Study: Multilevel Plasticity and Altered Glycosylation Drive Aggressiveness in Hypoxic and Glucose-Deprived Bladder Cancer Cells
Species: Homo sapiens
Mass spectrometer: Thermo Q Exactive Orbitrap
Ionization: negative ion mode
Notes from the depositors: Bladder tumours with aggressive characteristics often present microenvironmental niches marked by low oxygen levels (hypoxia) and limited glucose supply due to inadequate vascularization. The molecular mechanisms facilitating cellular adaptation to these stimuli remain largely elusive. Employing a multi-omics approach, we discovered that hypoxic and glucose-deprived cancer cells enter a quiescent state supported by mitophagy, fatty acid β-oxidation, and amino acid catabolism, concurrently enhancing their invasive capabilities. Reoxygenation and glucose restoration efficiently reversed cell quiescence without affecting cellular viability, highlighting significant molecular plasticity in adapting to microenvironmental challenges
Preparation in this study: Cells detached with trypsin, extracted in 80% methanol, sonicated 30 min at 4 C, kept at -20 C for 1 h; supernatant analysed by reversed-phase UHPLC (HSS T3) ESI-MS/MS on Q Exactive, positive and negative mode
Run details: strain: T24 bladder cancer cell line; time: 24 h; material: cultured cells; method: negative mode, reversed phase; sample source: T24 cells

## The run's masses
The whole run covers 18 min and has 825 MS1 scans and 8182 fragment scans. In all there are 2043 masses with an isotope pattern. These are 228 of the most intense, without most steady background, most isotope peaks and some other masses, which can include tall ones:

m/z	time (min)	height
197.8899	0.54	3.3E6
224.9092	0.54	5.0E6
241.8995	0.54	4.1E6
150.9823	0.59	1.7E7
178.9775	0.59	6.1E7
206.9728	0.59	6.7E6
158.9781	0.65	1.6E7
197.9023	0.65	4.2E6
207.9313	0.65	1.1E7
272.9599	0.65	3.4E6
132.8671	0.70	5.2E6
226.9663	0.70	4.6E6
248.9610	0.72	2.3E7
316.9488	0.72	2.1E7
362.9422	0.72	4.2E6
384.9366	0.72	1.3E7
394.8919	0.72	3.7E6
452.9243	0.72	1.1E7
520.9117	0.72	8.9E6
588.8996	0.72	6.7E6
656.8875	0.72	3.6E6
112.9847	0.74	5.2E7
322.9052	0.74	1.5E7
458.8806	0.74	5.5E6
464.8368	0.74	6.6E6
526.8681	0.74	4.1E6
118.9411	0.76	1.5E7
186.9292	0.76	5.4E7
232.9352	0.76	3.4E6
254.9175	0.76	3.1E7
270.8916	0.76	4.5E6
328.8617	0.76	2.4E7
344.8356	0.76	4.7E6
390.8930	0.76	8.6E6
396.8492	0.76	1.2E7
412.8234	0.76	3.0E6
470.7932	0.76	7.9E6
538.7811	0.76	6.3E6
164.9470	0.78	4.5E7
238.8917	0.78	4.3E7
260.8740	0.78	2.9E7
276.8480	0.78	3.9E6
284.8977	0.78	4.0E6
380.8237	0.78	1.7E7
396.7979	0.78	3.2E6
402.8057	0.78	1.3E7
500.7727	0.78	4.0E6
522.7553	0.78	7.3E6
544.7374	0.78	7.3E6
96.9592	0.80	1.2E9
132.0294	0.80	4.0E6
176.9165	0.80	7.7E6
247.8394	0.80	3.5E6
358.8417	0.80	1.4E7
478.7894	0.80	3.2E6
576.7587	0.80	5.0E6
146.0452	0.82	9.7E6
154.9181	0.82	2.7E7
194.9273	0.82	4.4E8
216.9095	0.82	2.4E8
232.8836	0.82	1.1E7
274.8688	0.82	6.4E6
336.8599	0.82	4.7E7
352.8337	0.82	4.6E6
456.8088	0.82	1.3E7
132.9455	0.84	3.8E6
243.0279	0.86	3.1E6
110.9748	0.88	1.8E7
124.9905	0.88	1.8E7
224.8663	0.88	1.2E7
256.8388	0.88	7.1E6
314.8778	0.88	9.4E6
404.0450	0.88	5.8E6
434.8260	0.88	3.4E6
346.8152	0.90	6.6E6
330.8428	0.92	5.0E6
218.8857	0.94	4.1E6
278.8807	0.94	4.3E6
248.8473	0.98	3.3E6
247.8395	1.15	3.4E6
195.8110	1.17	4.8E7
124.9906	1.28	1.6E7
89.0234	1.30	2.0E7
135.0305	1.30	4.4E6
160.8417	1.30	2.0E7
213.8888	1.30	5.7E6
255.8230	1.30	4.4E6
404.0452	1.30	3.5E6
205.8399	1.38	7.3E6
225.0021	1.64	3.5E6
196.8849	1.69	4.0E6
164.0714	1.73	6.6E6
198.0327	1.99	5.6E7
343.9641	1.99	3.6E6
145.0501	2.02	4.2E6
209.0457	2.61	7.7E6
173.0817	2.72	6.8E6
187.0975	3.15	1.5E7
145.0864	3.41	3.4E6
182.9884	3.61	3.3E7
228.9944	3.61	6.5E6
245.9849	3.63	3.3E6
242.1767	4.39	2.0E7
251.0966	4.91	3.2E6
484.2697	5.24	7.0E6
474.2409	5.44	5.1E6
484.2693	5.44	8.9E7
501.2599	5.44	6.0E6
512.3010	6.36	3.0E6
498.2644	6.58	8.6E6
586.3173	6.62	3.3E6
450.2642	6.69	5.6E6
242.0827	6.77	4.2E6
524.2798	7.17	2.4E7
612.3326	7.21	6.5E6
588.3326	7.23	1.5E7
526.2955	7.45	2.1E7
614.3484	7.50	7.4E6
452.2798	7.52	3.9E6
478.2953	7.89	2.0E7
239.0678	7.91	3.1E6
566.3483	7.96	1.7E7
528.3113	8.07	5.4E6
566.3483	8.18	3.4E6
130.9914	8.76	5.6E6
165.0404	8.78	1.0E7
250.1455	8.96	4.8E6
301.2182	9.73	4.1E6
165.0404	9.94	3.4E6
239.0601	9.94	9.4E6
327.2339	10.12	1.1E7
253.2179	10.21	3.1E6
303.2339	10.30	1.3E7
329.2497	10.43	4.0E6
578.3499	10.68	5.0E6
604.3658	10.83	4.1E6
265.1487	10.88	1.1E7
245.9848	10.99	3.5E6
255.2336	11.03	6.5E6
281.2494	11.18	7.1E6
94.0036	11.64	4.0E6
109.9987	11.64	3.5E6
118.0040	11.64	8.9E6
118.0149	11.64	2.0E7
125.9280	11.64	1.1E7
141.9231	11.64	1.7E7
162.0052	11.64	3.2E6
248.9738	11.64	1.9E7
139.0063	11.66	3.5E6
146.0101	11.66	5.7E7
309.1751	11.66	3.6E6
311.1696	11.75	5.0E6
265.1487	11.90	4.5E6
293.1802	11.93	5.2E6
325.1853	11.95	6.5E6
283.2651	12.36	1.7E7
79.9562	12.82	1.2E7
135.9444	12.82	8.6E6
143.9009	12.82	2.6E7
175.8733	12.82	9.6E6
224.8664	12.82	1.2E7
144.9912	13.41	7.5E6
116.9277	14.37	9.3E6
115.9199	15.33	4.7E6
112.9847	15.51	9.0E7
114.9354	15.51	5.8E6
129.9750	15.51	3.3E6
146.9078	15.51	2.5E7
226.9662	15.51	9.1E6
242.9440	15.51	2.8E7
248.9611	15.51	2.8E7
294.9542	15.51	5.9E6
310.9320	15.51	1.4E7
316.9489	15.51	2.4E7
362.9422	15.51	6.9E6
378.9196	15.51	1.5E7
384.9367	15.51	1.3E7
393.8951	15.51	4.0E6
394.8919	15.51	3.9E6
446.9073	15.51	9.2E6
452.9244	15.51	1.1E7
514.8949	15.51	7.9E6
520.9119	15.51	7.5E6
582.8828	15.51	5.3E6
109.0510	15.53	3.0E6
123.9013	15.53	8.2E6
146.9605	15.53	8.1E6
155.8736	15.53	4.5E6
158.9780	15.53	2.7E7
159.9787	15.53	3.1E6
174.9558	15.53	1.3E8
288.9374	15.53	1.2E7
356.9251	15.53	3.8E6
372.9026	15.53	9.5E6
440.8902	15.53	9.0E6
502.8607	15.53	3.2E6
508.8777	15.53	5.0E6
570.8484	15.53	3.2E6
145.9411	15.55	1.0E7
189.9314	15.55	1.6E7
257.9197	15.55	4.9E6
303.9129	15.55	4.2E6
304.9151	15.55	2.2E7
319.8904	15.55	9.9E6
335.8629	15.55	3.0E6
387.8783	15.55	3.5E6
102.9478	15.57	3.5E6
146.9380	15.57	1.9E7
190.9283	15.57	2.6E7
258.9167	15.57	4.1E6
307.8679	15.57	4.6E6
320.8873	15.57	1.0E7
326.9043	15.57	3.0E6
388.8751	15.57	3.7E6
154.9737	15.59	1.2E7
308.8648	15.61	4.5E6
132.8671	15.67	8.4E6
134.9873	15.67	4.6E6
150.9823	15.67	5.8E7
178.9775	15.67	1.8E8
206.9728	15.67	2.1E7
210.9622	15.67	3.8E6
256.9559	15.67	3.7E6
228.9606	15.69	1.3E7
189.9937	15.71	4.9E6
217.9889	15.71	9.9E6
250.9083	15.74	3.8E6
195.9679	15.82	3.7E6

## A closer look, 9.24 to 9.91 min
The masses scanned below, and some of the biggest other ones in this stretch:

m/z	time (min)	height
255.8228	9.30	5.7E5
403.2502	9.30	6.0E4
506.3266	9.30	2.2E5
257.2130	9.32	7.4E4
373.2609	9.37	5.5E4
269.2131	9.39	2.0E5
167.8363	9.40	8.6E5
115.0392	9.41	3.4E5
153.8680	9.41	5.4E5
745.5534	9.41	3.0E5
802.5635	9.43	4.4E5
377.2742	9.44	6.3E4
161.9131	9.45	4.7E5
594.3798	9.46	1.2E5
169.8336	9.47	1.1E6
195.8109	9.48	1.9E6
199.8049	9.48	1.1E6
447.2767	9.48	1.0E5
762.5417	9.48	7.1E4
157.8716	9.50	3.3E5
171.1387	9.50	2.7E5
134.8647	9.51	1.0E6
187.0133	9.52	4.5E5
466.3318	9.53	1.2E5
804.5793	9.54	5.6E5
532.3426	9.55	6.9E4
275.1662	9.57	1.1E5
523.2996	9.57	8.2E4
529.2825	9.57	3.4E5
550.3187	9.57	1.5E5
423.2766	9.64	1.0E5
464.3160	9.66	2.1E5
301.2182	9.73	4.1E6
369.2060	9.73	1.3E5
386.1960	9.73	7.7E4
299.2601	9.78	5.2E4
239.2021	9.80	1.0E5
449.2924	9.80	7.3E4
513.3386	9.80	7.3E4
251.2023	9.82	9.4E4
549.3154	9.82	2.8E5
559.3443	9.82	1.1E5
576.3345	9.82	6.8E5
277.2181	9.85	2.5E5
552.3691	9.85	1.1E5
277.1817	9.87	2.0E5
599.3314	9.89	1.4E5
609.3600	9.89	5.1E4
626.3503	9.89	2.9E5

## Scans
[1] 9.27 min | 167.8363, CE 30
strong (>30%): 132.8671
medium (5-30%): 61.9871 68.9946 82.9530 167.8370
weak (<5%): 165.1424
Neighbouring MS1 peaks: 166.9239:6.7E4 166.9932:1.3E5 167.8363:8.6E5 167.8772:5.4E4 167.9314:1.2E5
Reads as inorganic or metal-containing ion. (p = 0.80)

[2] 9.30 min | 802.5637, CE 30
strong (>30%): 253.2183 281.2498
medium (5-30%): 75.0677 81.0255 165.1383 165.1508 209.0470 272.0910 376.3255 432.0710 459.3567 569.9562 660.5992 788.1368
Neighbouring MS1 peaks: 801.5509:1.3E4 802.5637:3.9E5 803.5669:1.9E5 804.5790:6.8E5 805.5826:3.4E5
Ion formula probably C43H81NO10P-. This scan alone may not settle the call. (p = 0.78).
Peak formulas, by exact mass:
660.5992 C42H78NO4-
281.2498 C18H33O2-
272.0910 C8H19NO7P-
253.2183 C16H29O2-
209.0470 C10H9O5-

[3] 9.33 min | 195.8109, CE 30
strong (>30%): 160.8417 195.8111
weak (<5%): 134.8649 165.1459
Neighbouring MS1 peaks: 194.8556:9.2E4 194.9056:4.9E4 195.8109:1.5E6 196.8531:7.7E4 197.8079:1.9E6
Reads as inorganic or metal-containing ion. This scan alone may not settle the call. (p = 0.78)

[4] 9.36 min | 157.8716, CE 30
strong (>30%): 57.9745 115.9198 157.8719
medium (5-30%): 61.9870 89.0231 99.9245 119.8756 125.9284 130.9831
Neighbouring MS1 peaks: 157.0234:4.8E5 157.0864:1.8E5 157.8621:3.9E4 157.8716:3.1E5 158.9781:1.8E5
Reads as inorganic or metal-containing ion. (p = 0.80) The spectrum may be mixed.

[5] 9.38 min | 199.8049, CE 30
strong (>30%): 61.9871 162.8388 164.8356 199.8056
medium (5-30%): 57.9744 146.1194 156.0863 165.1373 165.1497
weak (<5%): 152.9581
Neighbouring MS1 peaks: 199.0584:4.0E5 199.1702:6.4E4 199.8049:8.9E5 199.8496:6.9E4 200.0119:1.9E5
Reads as inorganic or metal-containing ion. This scan alone may not settle the call. (p = 0.78)

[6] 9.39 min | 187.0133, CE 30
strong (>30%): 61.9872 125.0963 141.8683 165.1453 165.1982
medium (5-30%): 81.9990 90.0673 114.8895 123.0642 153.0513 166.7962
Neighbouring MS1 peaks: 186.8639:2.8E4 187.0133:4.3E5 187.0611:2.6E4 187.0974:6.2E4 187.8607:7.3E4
Reads as inorganic or metal-containing ion. This scan alone may not settle the call. (p = 0.78)

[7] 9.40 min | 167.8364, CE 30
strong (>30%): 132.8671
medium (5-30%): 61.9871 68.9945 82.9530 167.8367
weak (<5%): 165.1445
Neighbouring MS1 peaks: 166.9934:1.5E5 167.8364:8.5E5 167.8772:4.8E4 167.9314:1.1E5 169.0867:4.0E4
Reads as inorganic or metal-containing ion. (p = 0.80)

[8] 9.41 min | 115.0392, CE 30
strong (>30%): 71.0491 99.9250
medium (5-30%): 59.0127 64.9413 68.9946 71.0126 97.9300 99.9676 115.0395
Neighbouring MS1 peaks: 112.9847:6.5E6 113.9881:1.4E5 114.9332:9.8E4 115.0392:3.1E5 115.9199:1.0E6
The ion is C5H7O3-.

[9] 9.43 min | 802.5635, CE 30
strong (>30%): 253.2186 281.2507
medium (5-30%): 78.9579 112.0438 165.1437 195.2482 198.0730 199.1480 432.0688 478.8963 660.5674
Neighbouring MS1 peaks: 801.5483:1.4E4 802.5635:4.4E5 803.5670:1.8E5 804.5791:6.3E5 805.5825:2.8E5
The ion is C43H81NO10P-. (p = 0.92). Class: Glycerophospholipids. This scan alone may not settle the call.
Peak formulas, by exact mass:
660.5674 C42H77O3P-•
281.2507 C18H33O2-
253.2186 C16H29O2-

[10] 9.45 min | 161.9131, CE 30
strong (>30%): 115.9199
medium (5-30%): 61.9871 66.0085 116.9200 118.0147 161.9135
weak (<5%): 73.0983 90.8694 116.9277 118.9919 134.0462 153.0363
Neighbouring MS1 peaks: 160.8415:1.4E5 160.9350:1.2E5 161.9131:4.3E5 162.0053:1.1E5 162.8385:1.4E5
Reads as inorganic or metal-containing ion. (p = 0.80)

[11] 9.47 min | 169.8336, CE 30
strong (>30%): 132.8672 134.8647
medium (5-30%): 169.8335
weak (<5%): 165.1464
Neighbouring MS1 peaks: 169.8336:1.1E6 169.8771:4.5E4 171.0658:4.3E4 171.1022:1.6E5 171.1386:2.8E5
Reads as inorganic or metal-containing ion. (p = 0.80)

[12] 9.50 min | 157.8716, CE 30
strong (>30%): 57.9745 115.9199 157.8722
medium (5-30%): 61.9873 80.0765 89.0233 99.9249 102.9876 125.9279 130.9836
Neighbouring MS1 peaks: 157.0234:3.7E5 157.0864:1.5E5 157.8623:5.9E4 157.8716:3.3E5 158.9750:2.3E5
Reads as inorganic or metal-containing ion. (p = 0.80) The spectrum may be mixed.

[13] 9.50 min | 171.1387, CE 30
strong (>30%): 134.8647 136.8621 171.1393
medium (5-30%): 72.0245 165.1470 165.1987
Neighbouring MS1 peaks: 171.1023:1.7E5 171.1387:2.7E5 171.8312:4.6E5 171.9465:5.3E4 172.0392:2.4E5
Ion formula probably C10H19O2-. This scan alone may not settle the call. Much of the strong signal is not assigned to this ion. The spectrum may be mixed.

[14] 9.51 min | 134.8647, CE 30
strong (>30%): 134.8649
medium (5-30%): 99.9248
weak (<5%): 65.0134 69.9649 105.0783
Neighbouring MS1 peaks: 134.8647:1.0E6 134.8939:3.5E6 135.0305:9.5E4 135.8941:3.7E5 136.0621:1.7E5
Reads as inorganic or metal-containing ion. (p = 0.65) The spectrum may be mixed.

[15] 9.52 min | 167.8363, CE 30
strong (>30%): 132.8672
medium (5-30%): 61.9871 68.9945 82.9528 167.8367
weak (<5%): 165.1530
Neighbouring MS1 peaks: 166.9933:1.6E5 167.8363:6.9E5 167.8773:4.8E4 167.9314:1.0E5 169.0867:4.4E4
Reads as inorganic or metal-containing ion. (p = 0.80)

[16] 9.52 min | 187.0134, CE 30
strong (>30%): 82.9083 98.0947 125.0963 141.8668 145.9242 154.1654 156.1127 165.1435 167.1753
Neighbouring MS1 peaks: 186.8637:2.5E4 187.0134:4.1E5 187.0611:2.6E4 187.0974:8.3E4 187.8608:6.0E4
Reads as inorganic or metal-containing ion. This scan alone may not settle the call. (p = 0.78)

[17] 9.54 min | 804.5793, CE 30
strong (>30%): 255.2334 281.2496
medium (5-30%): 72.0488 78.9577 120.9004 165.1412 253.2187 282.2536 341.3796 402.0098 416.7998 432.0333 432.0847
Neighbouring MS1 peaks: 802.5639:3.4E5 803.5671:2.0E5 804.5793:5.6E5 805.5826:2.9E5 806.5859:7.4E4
Probably PC 34:1, C42H82NO8P, as [M+HCOO]-. (p = 0.86).
Peak formulas, by exact mass:
341.3796 C23H49O-
281.2496 C18H33O2-
255.2334 C16H31O2-
253.2187 C16H29O2-

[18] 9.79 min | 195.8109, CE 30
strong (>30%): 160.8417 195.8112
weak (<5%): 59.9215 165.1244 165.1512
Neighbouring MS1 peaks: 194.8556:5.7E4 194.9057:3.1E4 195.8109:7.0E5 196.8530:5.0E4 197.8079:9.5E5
Reads as inorganic or metal-containing ion. (p = 0.65)

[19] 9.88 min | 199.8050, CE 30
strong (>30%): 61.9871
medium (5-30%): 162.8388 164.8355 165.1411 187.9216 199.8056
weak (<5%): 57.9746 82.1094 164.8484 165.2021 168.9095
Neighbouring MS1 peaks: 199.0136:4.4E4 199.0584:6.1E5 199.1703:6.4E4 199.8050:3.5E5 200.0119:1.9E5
Reads as inorganic or metal-containing ion. (p = 0.80) The spectrum may be mixed.

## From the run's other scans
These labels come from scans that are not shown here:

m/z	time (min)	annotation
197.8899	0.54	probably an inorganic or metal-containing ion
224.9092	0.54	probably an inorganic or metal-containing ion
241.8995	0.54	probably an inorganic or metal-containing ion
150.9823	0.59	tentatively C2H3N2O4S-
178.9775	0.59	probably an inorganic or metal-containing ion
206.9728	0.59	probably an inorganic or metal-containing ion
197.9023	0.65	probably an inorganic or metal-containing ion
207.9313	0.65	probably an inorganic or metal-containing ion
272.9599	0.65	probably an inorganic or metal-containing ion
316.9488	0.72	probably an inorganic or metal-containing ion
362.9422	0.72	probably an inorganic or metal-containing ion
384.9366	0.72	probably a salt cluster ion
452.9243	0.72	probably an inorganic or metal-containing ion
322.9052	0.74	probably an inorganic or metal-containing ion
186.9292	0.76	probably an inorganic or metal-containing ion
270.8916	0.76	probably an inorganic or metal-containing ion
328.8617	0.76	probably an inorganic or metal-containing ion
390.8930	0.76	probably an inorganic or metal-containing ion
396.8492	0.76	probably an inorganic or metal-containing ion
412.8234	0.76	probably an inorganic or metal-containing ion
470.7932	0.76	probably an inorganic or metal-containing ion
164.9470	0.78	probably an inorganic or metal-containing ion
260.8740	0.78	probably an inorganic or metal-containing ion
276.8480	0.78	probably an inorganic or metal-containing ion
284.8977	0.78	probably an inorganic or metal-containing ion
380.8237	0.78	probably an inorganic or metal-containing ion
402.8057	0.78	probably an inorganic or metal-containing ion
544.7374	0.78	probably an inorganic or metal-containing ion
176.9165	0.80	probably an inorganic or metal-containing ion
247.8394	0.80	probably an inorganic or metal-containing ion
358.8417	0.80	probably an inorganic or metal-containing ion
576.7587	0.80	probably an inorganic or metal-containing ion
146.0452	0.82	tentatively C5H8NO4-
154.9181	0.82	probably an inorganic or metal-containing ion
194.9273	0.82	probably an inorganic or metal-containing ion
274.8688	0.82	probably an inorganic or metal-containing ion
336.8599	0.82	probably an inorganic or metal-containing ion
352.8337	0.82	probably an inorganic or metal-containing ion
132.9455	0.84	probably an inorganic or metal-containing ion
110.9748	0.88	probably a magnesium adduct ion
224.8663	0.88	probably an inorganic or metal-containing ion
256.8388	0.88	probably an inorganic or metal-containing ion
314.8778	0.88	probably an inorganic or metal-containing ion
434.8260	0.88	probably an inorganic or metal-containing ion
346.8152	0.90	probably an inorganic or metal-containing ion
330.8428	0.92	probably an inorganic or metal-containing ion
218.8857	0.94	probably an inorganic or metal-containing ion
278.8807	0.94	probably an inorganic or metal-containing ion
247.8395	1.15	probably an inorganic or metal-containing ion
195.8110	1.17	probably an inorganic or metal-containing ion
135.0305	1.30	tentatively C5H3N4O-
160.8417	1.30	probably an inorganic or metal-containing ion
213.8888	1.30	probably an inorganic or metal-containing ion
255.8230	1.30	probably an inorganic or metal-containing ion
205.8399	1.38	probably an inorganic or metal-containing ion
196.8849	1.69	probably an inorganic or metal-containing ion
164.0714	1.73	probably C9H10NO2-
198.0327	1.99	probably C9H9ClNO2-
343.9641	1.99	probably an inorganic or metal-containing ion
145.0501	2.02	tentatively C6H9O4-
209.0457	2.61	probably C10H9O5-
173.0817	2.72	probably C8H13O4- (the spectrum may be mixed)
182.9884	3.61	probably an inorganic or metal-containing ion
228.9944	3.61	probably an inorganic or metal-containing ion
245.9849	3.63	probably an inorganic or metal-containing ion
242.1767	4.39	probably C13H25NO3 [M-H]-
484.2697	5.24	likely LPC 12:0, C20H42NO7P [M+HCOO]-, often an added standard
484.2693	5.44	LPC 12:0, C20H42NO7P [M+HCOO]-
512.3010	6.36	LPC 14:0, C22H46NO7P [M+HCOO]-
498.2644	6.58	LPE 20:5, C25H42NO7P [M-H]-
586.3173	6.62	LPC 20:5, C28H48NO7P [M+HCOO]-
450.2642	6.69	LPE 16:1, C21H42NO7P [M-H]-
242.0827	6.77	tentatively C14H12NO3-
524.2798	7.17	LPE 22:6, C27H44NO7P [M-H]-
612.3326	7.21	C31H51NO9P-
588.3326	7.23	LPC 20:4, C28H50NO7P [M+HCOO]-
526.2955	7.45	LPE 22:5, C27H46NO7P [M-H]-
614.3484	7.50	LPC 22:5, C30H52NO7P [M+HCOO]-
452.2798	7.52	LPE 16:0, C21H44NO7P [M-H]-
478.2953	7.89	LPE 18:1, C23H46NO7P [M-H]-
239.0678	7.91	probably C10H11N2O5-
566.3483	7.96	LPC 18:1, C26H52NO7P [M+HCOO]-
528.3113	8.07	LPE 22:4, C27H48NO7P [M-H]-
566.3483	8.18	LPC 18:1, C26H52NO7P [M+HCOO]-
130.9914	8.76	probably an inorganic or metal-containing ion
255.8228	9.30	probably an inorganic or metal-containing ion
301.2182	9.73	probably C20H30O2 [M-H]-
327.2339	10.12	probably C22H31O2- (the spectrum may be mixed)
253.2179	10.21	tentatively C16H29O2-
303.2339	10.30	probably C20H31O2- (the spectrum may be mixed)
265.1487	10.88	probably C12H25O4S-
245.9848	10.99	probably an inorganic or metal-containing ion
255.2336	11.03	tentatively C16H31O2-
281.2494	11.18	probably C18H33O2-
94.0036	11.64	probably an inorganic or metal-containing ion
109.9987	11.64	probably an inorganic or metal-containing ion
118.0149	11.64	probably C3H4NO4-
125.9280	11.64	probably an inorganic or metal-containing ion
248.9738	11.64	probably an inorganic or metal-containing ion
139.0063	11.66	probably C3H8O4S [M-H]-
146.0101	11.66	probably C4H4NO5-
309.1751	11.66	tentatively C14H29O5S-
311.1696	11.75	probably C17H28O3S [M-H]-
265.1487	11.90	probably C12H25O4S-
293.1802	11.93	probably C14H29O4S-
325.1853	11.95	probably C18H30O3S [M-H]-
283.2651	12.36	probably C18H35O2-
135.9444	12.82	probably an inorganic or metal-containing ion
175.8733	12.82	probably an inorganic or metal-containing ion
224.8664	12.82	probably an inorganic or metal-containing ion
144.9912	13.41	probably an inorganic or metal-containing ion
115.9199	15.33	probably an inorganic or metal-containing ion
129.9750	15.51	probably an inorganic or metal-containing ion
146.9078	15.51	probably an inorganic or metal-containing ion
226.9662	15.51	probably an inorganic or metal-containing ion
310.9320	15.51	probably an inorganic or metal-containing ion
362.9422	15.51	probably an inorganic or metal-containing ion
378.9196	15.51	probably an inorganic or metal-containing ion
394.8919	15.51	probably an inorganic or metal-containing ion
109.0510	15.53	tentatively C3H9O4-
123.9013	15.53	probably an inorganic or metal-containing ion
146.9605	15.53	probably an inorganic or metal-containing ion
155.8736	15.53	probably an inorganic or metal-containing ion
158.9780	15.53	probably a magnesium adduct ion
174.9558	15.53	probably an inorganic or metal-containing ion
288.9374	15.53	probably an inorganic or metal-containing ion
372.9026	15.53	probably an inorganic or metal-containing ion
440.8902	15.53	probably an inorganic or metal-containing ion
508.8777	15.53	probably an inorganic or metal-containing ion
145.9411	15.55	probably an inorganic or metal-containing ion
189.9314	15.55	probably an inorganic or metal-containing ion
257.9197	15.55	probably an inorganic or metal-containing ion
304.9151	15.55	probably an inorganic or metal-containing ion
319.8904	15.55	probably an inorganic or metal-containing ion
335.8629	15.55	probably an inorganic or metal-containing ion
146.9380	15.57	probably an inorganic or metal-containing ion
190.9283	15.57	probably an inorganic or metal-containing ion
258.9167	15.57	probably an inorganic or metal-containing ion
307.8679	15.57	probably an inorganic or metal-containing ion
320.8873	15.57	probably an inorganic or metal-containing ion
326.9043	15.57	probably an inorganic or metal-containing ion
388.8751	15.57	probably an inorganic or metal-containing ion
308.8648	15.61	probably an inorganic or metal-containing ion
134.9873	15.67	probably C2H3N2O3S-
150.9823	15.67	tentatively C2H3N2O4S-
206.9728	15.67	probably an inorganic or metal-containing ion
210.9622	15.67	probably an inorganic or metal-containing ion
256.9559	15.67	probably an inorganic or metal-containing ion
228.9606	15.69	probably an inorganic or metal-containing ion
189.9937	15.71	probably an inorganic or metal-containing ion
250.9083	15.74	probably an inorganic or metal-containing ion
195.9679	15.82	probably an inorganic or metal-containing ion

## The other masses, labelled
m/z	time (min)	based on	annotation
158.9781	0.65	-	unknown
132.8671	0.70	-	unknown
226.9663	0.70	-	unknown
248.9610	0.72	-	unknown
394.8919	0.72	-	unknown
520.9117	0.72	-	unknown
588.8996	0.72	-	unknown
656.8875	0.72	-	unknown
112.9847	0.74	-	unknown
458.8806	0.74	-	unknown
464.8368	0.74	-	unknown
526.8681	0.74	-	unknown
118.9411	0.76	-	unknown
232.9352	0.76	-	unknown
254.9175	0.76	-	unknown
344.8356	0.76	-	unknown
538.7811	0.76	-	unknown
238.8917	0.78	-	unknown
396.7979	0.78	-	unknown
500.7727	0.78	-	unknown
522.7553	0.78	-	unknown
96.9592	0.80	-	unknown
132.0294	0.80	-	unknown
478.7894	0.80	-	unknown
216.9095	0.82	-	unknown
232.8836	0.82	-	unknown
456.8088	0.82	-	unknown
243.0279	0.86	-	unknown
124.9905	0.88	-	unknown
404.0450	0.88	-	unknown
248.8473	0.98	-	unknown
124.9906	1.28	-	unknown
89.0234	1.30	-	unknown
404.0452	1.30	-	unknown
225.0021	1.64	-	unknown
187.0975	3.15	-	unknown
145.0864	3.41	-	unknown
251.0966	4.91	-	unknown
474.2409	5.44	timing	probably [M+Cl]- of the molecule that gives 484.2693 (LPC 12:0)
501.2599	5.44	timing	probably [M+NO3]- of the molecule that gives 484.2693 (LPC 12:0)
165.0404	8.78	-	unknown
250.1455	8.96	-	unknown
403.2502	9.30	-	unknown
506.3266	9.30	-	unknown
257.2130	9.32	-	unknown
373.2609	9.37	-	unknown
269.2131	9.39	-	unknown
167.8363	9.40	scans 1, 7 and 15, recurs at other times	probably an inorganic or metal-containing ion (perhaps background, or a peak's tail)
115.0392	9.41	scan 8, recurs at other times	probably C5H7O3- (perhaps background, or a peak's tail)
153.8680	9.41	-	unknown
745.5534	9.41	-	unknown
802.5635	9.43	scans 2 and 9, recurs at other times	tentatively C43H81NO10P- (perhaps background, or a peak's tail)
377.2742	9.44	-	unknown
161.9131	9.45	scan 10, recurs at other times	probably an inorganic or metal-containing ion (perhaps background, or a peak's tail)
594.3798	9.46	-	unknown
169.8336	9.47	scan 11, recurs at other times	probably an inorganic or metal-containing ion (perhaps background, or a peak's tail)
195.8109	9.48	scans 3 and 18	probably an inorganic or metal-containing ion
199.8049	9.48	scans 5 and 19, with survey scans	probably an isotope peak of 197.8079
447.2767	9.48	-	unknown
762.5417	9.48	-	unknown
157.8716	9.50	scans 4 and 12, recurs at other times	probably an inorganic or metal-containing ion (perhaps background, or a peak's tail)
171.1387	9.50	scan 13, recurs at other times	tentatively C10H19O2- (the spectrum may be mixed) (perhaps background, or a peak's tail)
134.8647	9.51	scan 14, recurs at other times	probably an inorganic or metal-containing ion (perhaps background, or a peak's tail)
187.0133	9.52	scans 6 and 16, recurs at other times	probably an inorganic or metal-containing ion (perhaps background, or a peak's tail)
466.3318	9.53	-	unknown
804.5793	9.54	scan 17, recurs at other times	likely PC 34:1, C42H82NO8P [M+HCOO]- (perhaps background, or a peak's tail)
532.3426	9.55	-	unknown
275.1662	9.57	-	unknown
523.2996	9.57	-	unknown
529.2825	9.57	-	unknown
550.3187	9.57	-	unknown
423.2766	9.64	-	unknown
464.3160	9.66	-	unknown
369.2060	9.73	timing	probably [M-H+HCOONa]- of the molecule that gives 301.2182 (C20H30O2)
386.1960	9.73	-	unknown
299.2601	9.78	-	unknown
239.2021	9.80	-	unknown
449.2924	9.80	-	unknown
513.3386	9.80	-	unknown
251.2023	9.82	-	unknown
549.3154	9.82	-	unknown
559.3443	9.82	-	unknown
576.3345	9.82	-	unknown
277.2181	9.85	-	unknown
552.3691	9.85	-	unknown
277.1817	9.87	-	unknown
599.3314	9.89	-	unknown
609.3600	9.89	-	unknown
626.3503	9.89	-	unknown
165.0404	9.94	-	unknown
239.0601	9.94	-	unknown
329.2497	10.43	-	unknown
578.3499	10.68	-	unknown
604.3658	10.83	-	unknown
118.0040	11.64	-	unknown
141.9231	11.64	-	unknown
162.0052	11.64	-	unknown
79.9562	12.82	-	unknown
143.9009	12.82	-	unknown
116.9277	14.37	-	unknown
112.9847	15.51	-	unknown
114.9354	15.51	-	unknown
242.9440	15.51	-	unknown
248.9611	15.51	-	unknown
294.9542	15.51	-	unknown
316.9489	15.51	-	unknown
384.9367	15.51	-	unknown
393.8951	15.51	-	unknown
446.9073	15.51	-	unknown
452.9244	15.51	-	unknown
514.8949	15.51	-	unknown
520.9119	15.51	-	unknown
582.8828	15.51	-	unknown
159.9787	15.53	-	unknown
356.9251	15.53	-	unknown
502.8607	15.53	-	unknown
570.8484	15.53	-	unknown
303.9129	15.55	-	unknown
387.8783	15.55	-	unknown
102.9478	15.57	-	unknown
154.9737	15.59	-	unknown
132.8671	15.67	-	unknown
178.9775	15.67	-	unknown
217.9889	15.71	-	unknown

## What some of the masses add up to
- At 5.44 min, 3 masses probably come from one molecule, LPC 12:0 (C20H42NO7P): 484.2693 [M+HCOO]-, 474.2409 [M+Cl]- and 501.2599 [M+NO3]-.
- At 9.73 min, 2 masses probably come from one molecule, C20H30O2: 301.2182 [M-H]- and 369.2060 [M-H+HCOONa]-.